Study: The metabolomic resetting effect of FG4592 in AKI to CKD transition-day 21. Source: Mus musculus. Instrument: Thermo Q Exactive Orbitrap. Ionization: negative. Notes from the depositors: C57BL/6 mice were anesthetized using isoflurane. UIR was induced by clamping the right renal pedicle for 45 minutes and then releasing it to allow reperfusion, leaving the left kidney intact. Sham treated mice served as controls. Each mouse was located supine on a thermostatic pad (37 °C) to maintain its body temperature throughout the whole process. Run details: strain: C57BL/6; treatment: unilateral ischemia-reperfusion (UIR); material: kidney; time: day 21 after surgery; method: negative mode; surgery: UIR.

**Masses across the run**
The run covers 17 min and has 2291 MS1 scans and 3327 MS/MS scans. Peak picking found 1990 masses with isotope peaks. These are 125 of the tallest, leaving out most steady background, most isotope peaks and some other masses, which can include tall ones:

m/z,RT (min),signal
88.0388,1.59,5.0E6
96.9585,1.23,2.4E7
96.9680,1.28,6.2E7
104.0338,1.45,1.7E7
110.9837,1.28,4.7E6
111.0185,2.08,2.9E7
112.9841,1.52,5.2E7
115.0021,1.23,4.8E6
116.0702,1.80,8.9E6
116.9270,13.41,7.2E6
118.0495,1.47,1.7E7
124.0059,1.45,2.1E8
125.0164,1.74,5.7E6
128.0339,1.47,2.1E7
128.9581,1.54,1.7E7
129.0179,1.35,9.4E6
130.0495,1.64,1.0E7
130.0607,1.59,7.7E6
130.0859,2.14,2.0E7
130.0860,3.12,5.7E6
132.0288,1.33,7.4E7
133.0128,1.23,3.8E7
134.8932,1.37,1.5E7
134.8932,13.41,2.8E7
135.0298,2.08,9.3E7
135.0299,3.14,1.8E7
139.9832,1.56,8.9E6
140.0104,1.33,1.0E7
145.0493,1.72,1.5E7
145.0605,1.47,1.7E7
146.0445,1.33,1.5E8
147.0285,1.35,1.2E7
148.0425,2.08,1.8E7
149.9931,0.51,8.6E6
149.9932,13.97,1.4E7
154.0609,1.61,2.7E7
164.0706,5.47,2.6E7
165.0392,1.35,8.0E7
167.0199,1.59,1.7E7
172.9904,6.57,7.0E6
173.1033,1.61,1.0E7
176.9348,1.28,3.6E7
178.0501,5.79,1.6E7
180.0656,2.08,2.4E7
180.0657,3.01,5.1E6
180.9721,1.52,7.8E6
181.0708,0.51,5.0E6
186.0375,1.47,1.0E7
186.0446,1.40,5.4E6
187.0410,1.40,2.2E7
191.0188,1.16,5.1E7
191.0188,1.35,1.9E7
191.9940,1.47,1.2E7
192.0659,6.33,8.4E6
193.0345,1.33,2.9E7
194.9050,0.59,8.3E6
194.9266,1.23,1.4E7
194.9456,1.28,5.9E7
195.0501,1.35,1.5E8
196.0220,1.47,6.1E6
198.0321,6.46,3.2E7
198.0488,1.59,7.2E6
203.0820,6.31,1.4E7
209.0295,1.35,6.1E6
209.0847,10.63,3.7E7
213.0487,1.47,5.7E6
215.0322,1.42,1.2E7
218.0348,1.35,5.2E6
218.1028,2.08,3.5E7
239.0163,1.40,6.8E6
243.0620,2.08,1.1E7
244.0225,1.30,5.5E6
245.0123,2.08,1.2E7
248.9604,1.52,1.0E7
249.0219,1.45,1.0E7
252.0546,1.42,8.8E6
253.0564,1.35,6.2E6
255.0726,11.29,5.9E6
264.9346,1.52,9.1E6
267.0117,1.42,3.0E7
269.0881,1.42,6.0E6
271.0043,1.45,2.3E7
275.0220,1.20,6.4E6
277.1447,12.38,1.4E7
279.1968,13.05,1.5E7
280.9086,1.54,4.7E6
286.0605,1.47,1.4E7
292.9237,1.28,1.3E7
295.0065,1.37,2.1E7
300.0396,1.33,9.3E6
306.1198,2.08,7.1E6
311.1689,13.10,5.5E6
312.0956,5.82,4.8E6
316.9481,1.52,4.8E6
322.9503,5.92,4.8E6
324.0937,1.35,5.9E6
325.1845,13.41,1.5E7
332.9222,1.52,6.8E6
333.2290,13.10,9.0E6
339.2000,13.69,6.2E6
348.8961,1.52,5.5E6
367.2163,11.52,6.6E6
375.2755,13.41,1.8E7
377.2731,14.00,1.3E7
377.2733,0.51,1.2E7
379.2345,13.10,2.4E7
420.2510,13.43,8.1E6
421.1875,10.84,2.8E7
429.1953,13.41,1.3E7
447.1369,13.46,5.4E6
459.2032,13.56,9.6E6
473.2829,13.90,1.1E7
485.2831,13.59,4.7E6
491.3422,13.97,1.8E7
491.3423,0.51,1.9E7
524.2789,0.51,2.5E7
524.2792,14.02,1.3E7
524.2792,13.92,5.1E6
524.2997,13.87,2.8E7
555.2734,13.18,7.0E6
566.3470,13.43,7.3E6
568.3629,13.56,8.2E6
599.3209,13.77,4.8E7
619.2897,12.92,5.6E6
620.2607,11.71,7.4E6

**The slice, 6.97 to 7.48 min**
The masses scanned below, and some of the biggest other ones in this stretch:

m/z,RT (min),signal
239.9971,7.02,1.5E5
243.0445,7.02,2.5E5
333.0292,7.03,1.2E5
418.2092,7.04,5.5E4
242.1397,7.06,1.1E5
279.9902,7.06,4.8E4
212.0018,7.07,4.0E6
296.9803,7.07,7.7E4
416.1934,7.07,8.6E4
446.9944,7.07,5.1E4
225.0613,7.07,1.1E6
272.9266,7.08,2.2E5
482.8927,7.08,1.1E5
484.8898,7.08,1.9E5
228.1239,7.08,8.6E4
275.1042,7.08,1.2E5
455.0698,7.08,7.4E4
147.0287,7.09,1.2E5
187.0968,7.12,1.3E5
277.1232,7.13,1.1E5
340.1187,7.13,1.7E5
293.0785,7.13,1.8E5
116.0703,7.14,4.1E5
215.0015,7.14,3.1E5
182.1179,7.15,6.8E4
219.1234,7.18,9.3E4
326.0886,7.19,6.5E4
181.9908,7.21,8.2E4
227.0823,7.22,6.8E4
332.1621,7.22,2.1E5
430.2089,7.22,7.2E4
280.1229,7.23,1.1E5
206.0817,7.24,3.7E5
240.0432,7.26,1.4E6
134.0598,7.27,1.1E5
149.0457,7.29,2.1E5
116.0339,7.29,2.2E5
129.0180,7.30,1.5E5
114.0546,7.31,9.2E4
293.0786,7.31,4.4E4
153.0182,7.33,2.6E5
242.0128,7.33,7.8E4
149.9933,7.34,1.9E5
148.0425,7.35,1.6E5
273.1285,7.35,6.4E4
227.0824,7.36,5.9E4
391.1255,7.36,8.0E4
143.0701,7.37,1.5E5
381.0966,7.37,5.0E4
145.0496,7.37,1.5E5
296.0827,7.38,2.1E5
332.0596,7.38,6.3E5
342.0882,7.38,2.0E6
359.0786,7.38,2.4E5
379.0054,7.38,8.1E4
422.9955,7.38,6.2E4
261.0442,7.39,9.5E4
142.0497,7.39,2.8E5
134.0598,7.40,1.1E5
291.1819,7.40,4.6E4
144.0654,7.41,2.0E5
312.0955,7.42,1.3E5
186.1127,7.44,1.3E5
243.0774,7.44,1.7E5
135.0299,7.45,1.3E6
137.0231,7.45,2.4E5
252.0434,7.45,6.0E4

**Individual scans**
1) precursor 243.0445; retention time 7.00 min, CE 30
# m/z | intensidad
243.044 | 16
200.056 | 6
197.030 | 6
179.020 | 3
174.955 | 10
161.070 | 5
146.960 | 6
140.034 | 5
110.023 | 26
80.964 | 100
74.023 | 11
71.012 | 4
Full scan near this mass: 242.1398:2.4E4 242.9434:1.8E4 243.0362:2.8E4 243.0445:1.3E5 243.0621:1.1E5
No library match. Tentative formulas, best first: C9H11N2O4S- 0.67. The first would be C9H12N2O4S as [M-H]-. Under C9H11N2O4S-: assigned product ions: 161.070 C9H9N2O-, 140.034 C6H6NO3-, 110.023 C5H4NO2-, 80.964 HO3S-, 74.023 C2H4NO2-. The spectrum may be mixed.

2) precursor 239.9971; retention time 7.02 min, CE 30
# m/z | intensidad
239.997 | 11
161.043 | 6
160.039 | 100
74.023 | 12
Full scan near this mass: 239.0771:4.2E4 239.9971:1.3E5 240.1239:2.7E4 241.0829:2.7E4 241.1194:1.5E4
C9H6NO5S-; most likely C9H7NO5S as [M-H]-. No structure assigned.
Peak assignments: 160.039 C9H6NO2- loss of SO3; 239.997 C9H6NO5S- (precursor)

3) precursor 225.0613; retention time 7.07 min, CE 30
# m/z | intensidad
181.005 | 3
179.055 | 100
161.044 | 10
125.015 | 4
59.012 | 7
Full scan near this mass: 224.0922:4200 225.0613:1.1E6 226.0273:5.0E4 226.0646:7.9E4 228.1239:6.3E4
Composition C7H13O8-; not identified further.
Peak assignments: 59.012 C2H3O2-; 161.044 C6H9O5- loss of CH2O2 + H2O; 179.055 C6H11O6- loss of CH2O2

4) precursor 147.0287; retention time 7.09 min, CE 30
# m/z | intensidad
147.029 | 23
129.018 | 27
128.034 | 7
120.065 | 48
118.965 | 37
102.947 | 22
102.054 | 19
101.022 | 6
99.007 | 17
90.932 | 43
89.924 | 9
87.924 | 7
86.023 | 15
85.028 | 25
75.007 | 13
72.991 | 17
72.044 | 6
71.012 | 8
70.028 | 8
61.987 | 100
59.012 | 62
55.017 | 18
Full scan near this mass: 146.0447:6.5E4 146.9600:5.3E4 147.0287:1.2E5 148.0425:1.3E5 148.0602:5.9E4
Best ion formula, uncertain: C5H7O5-. This scan alone may not settle the call. The spectrum may be mixed.

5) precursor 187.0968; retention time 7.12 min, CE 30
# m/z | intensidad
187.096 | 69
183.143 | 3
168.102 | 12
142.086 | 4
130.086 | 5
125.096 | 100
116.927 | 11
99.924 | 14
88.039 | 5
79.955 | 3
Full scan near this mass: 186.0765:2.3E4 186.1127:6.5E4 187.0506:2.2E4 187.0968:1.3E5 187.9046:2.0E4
C9H15O4-; most likely C9H16O4 as [M-H]-. No structure assigned.
Possible structures for C9H16O4 [M-H]- (probability): Azelaic acid, O=C(O)CCCCCCCC(=O)O: 0.14; 3,4-dimethylheptanedioic acid, CC(CCC(=O)O)C(C)CC(=O)O: 0.14; 3-ethylheptanedioic acid, CCC(CCCC(=O)O)CC(=O)O: 0.14; 2,4-Dimethylpimelic acid, CC(CCC(=O)O)CC(C)C(=O)O: 0.05; not listed: 0.53
Peak assignments: 125.096 C8H13O- loss of CH2O3; 187.096 C9H15O4- (precursor)

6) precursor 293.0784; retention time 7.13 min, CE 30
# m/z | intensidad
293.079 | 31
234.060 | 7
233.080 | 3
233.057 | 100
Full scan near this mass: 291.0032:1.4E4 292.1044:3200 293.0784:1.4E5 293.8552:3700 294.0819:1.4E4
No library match. Tentative formulas, best first: C13H13N2O6- 0.15. Neutral losses: C2H4O2 to 233.057.

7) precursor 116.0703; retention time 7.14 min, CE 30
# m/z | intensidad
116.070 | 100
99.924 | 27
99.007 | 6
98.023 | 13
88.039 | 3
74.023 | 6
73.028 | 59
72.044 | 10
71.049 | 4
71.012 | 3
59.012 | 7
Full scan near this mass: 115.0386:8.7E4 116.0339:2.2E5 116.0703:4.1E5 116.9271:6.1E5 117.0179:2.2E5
C5H10NO2-; most likely C5H11NO2 as [M-H]-. No structure assigned.
Peak assignments: 59.012 C2H3O2- loss of C3H7N; 71.012 C3H3O2- loss of C2H7N; 71.049 C4H7O- loss of CH3NO; 72.044 C3H6NO- loss of C2H4O; 73.028 C3H5O2- loss of C2H5N; 74.023 C2H4NO2- loss of C3H6; 88.039 C3H6NO2- loss of C2H4; 116.070 C5H10NO2- (precursor)

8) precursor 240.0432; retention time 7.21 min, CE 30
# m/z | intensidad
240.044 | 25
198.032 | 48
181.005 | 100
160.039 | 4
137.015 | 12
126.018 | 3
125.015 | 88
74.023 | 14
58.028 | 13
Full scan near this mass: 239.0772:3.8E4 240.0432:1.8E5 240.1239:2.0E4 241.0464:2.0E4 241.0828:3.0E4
C11H11ClNO3-; most likely C11H12ClNO3 as [M-H]-. No structure assigned.
Possible structures for C11H12ClNO3 [M-H]- (probability): N-acetyl-4-chlorophenylalanine, CC(=O)NC(Cc1ccc(Cl)cc1)C(=O)O: 0.17; 2-acetamido-3-(2-chlorophenyl)propanoic acid, CC(=O)NC(Cc1ccccc1Cl)C(=O)O: 0.14; 2-acetamido-3-(3-chlorophenyl)propanoic acid, CC(=O)NC(Cc1cccc(Cl)c1)C(=O)O: 0.04; not listed: 0.65
Peak assignments: 58.028 C2H4NO-; 74.023 C2H4NO2-; 125.015 C7H6Cl-; 137.015 C8H6Cl-; 181.005 C9H6ClO2- loss of C2H5NO; 198.032 C9H9ClNO2- loss of C2H2O

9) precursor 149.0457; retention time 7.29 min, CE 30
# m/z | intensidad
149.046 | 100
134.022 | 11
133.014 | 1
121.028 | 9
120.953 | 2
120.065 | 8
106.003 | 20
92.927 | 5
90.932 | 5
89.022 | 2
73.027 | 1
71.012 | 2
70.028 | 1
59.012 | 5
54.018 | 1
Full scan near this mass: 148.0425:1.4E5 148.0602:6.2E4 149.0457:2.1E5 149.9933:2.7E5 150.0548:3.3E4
Best ion formula, uncertain: C6H5N4O-.
Peak assignments: 106.003 C4N3O- loss of C2H5N; 149.046 C6H5N4O- (precursor)

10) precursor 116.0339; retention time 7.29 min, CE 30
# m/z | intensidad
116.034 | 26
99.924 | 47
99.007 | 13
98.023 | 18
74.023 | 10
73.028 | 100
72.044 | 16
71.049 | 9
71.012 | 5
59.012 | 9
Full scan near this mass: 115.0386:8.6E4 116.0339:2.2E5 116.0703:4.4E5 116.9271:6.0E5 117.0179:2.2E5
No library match. No formula scored well. Neutral losses: HNCO to 73.028. Low-mass fragments fit 74.023 C2H4NO2-, 73.028 C3H5O2-, 72.044 C3H6NO-, 59.012 C2H3O2-. The spectrum may be mixed.

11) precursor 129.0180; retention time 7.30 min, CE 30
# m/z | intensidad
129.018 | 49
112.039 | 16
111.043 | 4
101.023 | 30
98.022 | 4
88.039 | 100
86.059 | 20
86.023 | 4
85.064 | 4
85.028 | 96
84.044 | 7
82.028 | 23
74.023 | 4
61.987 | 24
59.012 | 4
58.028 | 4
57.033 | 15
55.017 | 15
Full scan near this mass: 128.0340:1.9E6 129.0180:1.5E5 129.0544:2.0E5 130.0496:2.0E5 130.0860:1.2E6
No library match. No formula scored well. Neutral losses: CO to 101.023, CO2 to 85.028. Low-mass fragments fit 57.033 C3H5O-, 55.017 C3H3O-. The spectrum may be mixed.

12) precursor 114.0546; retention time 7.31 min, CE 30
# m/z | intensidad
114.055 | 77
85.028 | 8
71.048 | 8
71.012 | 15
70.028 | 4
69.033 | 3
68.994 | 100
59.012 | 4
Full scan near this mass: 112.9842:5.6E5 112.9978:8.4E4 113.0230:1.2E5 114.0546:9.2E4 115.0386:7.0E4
C5H8NO2-; most likely C5H9NO2 as [M-H]-. No structure assigned.

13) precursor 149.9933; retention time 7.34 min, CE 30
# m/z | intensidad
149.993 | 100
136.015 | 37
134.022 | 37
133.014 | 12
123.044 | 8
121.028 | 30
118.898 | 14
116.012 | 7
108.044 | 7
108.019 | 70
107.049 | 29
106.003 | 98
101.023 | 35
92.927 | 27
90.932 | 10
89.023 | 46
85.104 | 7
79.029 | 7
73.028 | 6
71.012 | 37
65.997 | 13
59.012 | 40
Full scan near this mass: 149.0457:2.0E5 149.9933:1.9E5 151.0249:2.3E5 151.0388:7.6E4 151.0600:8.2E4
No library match. No formula scored well. Neutral losses: CO2 to 106.003. Low-mass fragments fit 89.023 C3H5O3-, 73.028 C3H5O2-, 71.012 C3H3O2-, 59.012 C2H3O2-. Commonly read as 89.023 (lactate), though other structures fit.

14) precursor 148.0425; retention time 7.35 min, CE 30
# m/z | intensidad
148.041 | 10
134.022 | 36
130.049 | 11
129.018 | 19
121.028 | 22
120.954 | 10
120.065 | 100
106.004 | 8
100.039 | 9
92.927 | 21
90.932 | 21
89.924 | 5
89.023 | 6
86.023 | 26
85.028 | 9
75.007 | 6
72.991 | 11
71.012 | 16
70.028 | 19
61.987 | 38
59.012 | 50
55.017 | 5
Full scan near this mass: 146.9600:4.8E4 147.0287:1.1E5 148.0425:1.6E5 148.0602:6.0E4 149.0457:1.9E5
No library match. No formula scored well. Low-mass fragments fit 86.023 C3H4NO2-, 71.012 C3H3O2-, 70.028 C3H4NO-, 59.012 C2H3O2-.

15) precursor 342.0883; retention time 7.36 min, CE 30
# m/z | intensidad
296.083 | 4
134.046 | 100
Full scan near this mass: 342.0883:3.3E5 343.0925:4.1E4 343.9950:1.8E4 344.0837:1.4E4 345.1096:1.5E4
Composition C12H16N5O5S-; not identified further.

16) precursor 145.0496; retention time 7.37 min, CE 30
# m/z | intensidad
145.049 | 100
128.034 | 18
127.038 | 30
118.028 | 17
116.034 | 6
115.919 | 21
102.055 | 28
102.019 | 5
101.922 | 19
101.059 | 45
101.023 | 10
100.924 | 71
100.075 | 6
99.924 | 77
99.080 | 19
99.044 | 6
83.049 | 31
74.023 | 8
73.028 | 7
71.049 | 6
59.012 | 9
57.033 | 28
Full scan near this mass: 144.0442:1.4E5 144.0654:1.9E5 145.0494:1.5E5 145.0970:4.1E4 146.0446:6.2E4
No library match. No formula scored well. Neutral losses: H2O to 127.038, CO2 to 101.059. Low-mass fragments fit 116.034 C4H6NO3-, 102.019 C3H4NO3-, 74.023 C2H4NO2-, 73.028 C3H5O2-, 59.012 C2H3O2-, 57.033 C3H5O-. The spectrum may be mixed.

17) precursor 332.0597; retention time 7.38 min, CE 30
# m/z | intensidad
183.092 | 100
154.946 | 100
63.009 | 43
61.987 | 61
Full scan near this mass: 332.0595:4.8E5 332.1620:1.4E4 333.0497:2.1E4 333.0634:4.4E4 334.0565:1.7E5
Appears at about the same time as scan 15, and together they fit one molecule, C11H15N5O3S, as [M+HCOO]- there and [M+Cl]- here. That would make the ion C11H15ClN5O3S-.
Peak assignments: 63.009 CH3O3-; 183.092 C9H15N2S-

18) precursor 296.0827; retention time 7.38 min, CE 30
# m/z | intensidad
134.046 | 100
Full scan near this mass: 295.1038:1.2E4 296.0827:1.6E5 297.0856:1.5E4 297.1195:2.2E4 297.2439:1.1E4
Comes out with scan 15, and the two masses fit one molecule, C11H15N5O3S, as [M+HCOO]- there and [M-H]- here. Likely 5'-methylthioadenosine, CSCC1OC(n2cnc3c(N)ncnc32)C(O)C1O or a close isomer (C11H15N5O3S, [M-H]-). This scan alone may not settle the call.
Possible structures for C11H15N5O3S [M-H]- (probability): 5'-methylthioadenosine, CSCC1OC(n2cnc3c(N)ncnc32)C(O)C1O: 0.13; not listed: 0.87
Peak assignments: 134.046 C5H4N5-

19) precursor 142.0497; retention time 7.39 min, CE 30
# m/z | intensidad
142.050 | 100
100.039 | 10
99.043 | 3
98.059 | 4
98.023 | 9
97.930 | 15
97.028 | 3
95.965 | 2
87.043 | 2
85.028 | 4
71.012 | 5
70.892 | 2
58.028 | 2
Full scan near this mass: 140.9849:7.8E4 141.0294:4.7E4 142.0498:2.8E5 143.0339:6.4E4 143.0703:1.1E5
Best ion formula, uncertain: C6H8NO3-.
Peak assignments: 58.028 C2H4NO- loss of C4H4O2; 71.012 C3H3O2- loss of C3H5NO; 85.028 C4H5O2- loss of C2H3NO; 87.043 C4H7O2- loss of C2HNO; 97.028 C5H5O2- loss of CH3NO; 98.023 C4H4NO2- loss of C2H4O; 98.059 C5H8NO- loss of CO2; 99.043 C5H7O2- loss of HNCO; 100.039 C4H6NO2- loss of C2H2O; 142.050 C6H8NO3- (precursor)

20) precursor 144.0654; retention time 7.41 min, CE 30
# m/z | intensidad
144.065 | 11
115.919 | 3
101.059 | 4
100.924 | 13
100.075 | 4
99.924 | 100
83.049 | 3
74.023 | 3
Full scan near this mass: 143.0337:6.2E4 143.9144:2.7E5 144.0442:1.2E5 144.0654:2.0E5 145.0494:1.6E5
Composition C6H10NO3-; not identified further. Much of the strong signal is not assigned to this ion. The spectrum may be mixed.

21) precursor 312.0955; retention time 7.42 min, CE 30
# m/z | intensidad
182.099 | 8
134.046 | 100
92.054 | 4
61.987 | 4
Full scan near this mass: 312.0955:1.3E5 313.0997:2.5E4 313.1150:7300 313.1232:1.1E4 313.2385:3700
Composition C11H14N5O6-; not identified further. This scan alone may not settle the call.

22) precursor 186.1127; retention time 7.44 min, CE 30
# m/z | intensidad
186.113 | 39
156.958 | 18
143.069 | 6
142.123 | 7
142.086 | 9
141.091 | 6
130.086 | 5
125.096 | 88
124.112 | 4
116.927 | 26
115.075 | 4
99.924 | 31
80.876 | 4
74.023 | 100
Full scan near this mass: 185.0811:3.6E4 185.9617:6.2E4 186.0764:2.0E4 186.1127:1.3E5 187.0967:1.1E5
[M-H]- of C9H17NO3; best candidate, uncertain: N-Heptanoylglycine, CCCCCCC(=O)NCC(=O)O. Likely class: Carboxylic acids and derivatives.
Possible structures for C9H17NO3 [M-H]- (probability): N-Heptanoylglycine, CCCCCCC(=O)NCC(=O)O: 0.55; 2-Butenyl-4-methyl-threonine, CC=CCC(C)C(O)C(N)C(=O)O: 0.07; 4-methylhexanoylglycine, CCC(C)CCC(=O)NCC(=O)O: 0.06; 2-[[(2S,3S)-2,3-dimethylpentanoyl]amino]acetic acid, CCC(C)C(C)C(=O)NCC(=O)O: 0.04; 2-[[(2S)-2,4-dimethylpentanoyl]amino]acetic acid, CC(C)CC(C)C(=O)NCC(=O)O: 0.03; not listed: 0.25
Peak assignments: 74.023 C2H4NO2-; 124.112 C8H14N- loss of CH2O3; 125.096 C8H13O- loss of CH3NO2; 130.086 C6H12NO2- loss of C3H4O; 141.091 C8H13O2- loss of CH3NO; 142.086 C7H12NO2- loss of C2H4O; 142.123 C8H16NO- loss of CO2; 143.069 C7H11O3- loss of C2H5N; 186.113 C9H16NO3- (precursor)

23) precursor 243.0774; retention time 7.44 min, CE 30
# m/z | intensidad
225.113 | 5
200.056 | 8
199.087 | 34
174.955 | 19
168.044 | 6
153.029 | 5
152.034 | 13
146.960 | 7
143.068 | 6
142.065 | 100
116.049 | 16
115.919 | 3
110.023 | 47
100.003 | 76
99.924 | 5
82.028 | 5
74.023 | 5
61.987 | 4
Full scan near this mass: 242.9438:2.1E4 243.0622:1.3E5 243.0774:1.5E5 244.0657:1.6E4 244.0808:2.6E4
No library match. Tentative formulas, best first: C13H11N2O3- 0.81. The first would be C13H12N2O3 as [M-H]-. Under C13H11N2O3-: peaks explained: 199.087 C12H11N2O-, 168.044 C11H6NO-, 153.029 C6H5N2O3-, 152.034 C7H6NO3-, 142.065 C10H8N-, 116.049 C8H6N-, 110.023 C5H4NO2-, 100.003 C3H2NO3-, 82.028 C4H4NO-, 74.023 C2H4NO2-. Neutral losses: CO2 to 199.087. The spectrum may be mixed.

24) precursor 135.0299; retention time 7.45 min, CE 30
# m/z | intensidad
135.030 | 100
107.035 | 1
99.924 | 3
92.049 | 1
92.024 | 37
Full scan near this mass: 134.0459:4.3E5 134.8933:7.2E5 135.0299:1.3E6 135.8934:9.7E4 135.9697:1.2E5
Composition C5H3N4O-; not identified further. This scan alone may not settle the call.
Peak assignments: 92.024 C4H2N3- loss of HNCO; 135.030 C5H3N4O- (precursor)

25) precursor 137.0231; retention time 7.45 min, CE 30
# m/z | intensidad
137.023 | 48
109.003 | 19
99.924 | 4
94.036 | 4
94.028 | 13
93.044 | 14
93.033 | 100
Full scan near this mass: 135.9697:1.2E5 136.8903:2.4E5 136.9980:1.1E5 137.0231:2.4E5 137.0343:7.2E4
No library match. Tentative formulas, best first: C7H5O3- 0.69. The first would be C7H6O3 as [M-H]-. Neutral losses: CO2 to 93.033. The spectrum may be mixed.

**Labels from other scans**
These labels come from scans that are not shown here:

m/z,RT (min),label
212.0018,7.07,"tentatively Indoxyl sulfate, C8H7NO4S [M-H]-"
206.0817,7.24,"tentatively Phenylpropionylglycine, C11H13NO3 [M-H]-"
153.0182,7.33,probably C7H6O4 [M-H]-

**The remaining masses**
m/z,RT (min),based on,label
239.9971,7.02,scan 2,probably C9H7NO5S [M-H]-
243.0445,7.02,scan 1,no label
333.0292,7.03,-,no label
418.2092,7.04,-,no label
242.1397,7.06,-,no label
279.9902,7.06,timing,probably [M-H+HCOONa]- of the molecule that gives 212.0018 (tentatively Indoxyl sulfate)
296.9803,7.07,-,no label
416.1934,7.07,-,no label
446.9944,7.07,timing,probably [2M+Na-2H]- of the molecule that gives 212.0018 (tentatively Indoxyl sulfate)
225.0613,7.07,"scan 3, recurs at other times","C7H13O8- (perhaps background, or a peak's tail)"
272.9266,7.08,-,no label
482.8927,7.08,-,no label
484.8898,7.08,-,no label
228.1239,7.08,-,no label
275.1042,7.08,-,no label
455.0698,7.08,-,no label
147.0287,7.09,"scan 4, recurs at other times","tentatively C5H7O5- (the spectrum may be mixed) (perhaps background, or a peak's tail)"
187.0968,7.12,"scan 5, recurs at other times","probably C9H16O4 [M-H]- (perhaps background, or a peak's tail)"
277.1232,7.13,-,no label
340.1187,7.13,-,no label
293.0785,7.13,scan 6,no label
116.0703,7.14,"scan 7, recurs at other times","probably C5H11NO2 [M-H]- (perhaps background, or a peak's tail)"
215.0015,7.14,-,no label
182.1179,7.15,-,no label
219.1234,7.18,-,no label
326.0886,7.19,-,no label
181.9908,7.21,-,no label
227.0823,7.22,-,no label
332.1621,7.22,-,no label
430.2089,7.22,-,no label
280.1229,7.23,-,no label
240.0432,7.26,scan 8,probably C11H12ClNO3 [M-H]-
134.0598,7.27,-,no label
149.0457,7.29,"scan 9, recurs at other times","tentatively C6H5N4O- (perhaps background, or a peak's tail)"
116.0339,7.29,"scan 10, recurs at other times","no label (perhaps background, or a peak's tail)"
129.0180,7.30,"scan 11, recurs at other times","no label (perhaps background, or a peak's tail)"
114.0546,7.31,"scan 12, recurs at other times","probably C5H9NO2 [M-H]- (perhaps background, or a peak's tail)"
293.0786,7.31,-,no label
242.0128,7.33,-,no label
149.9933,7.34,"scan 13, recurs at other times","no label (perhaps background, or a peak's tail)"
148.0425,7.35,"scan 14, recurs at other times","no label (perhaps background, or a peak's tail)"
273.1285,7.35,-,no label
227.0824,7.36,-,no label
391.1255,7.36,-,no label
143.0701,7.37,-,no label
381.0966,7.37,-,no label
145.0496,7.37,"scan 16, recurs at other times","no label (perhaps background, or a peak's tail)"
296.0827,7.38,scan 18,"likely 5'-methylthioadenosine or an isomer, C11H15N5O3S [M-H]-"
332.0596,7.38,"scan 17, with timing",probably [M+Cl]- of the molecule that gives 296.0827 (likely 5'-methylthioadenosine or an isomer)
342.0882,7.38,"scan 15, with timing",probably [M+HCOO]- of the molecule that gives 296.0827 (likely 5'-methylthioadenosine or an isomer)
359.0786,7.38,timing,probably [M+NO3]- of the molecule that gives 296.0827 (likely 5'-methylthioadenosine or an isomer)
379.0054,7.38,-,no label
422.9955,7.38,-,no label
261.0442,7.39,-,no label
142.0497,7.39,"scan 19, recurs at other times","tentatively C6H8NO3- (perhaps background, or a peak's tail)"
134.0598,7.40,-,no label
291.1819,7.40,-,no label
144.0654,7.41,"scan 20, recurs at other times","probably C6H10NO3- (the spectrum may be mixed) (perhaps background, or a peak's tail)"
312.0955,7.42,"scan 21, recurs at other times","probably C11H14N5O6- (perhaps background, or a peak's tail)"
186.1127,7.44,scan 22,"tentatively N-Heptanoylglycine, C9H17NO3 [M-H]-"
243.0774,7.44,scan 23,no label
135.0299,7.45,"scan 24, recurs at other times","probably C5H3N4O- (perhaps background, or a peak's tail)"
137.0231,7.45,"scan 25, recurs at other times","no label (perhaps background, or a peak's tail)"
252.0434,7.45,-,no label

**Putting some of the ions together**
- At 7.07 min, 3 masses probably come from one molecule, tentatively Indoxyl sulfate (C8H7NO4S): 212.0018 [M-H]-, 279.9902 [M-H+HCOONa]- and 446.9944 [2M+Na-2H]-.
- At 7.38 min, 4 masses probably come from one molecule, likely 5'-methylthioadenosine or an isomer (C11H15N5O3S): 296.0827 [M-H]-, 342.0882 [M+HCOO]-, 332.0596 [M+Cl]- and 359.0786 [M+NO3]-.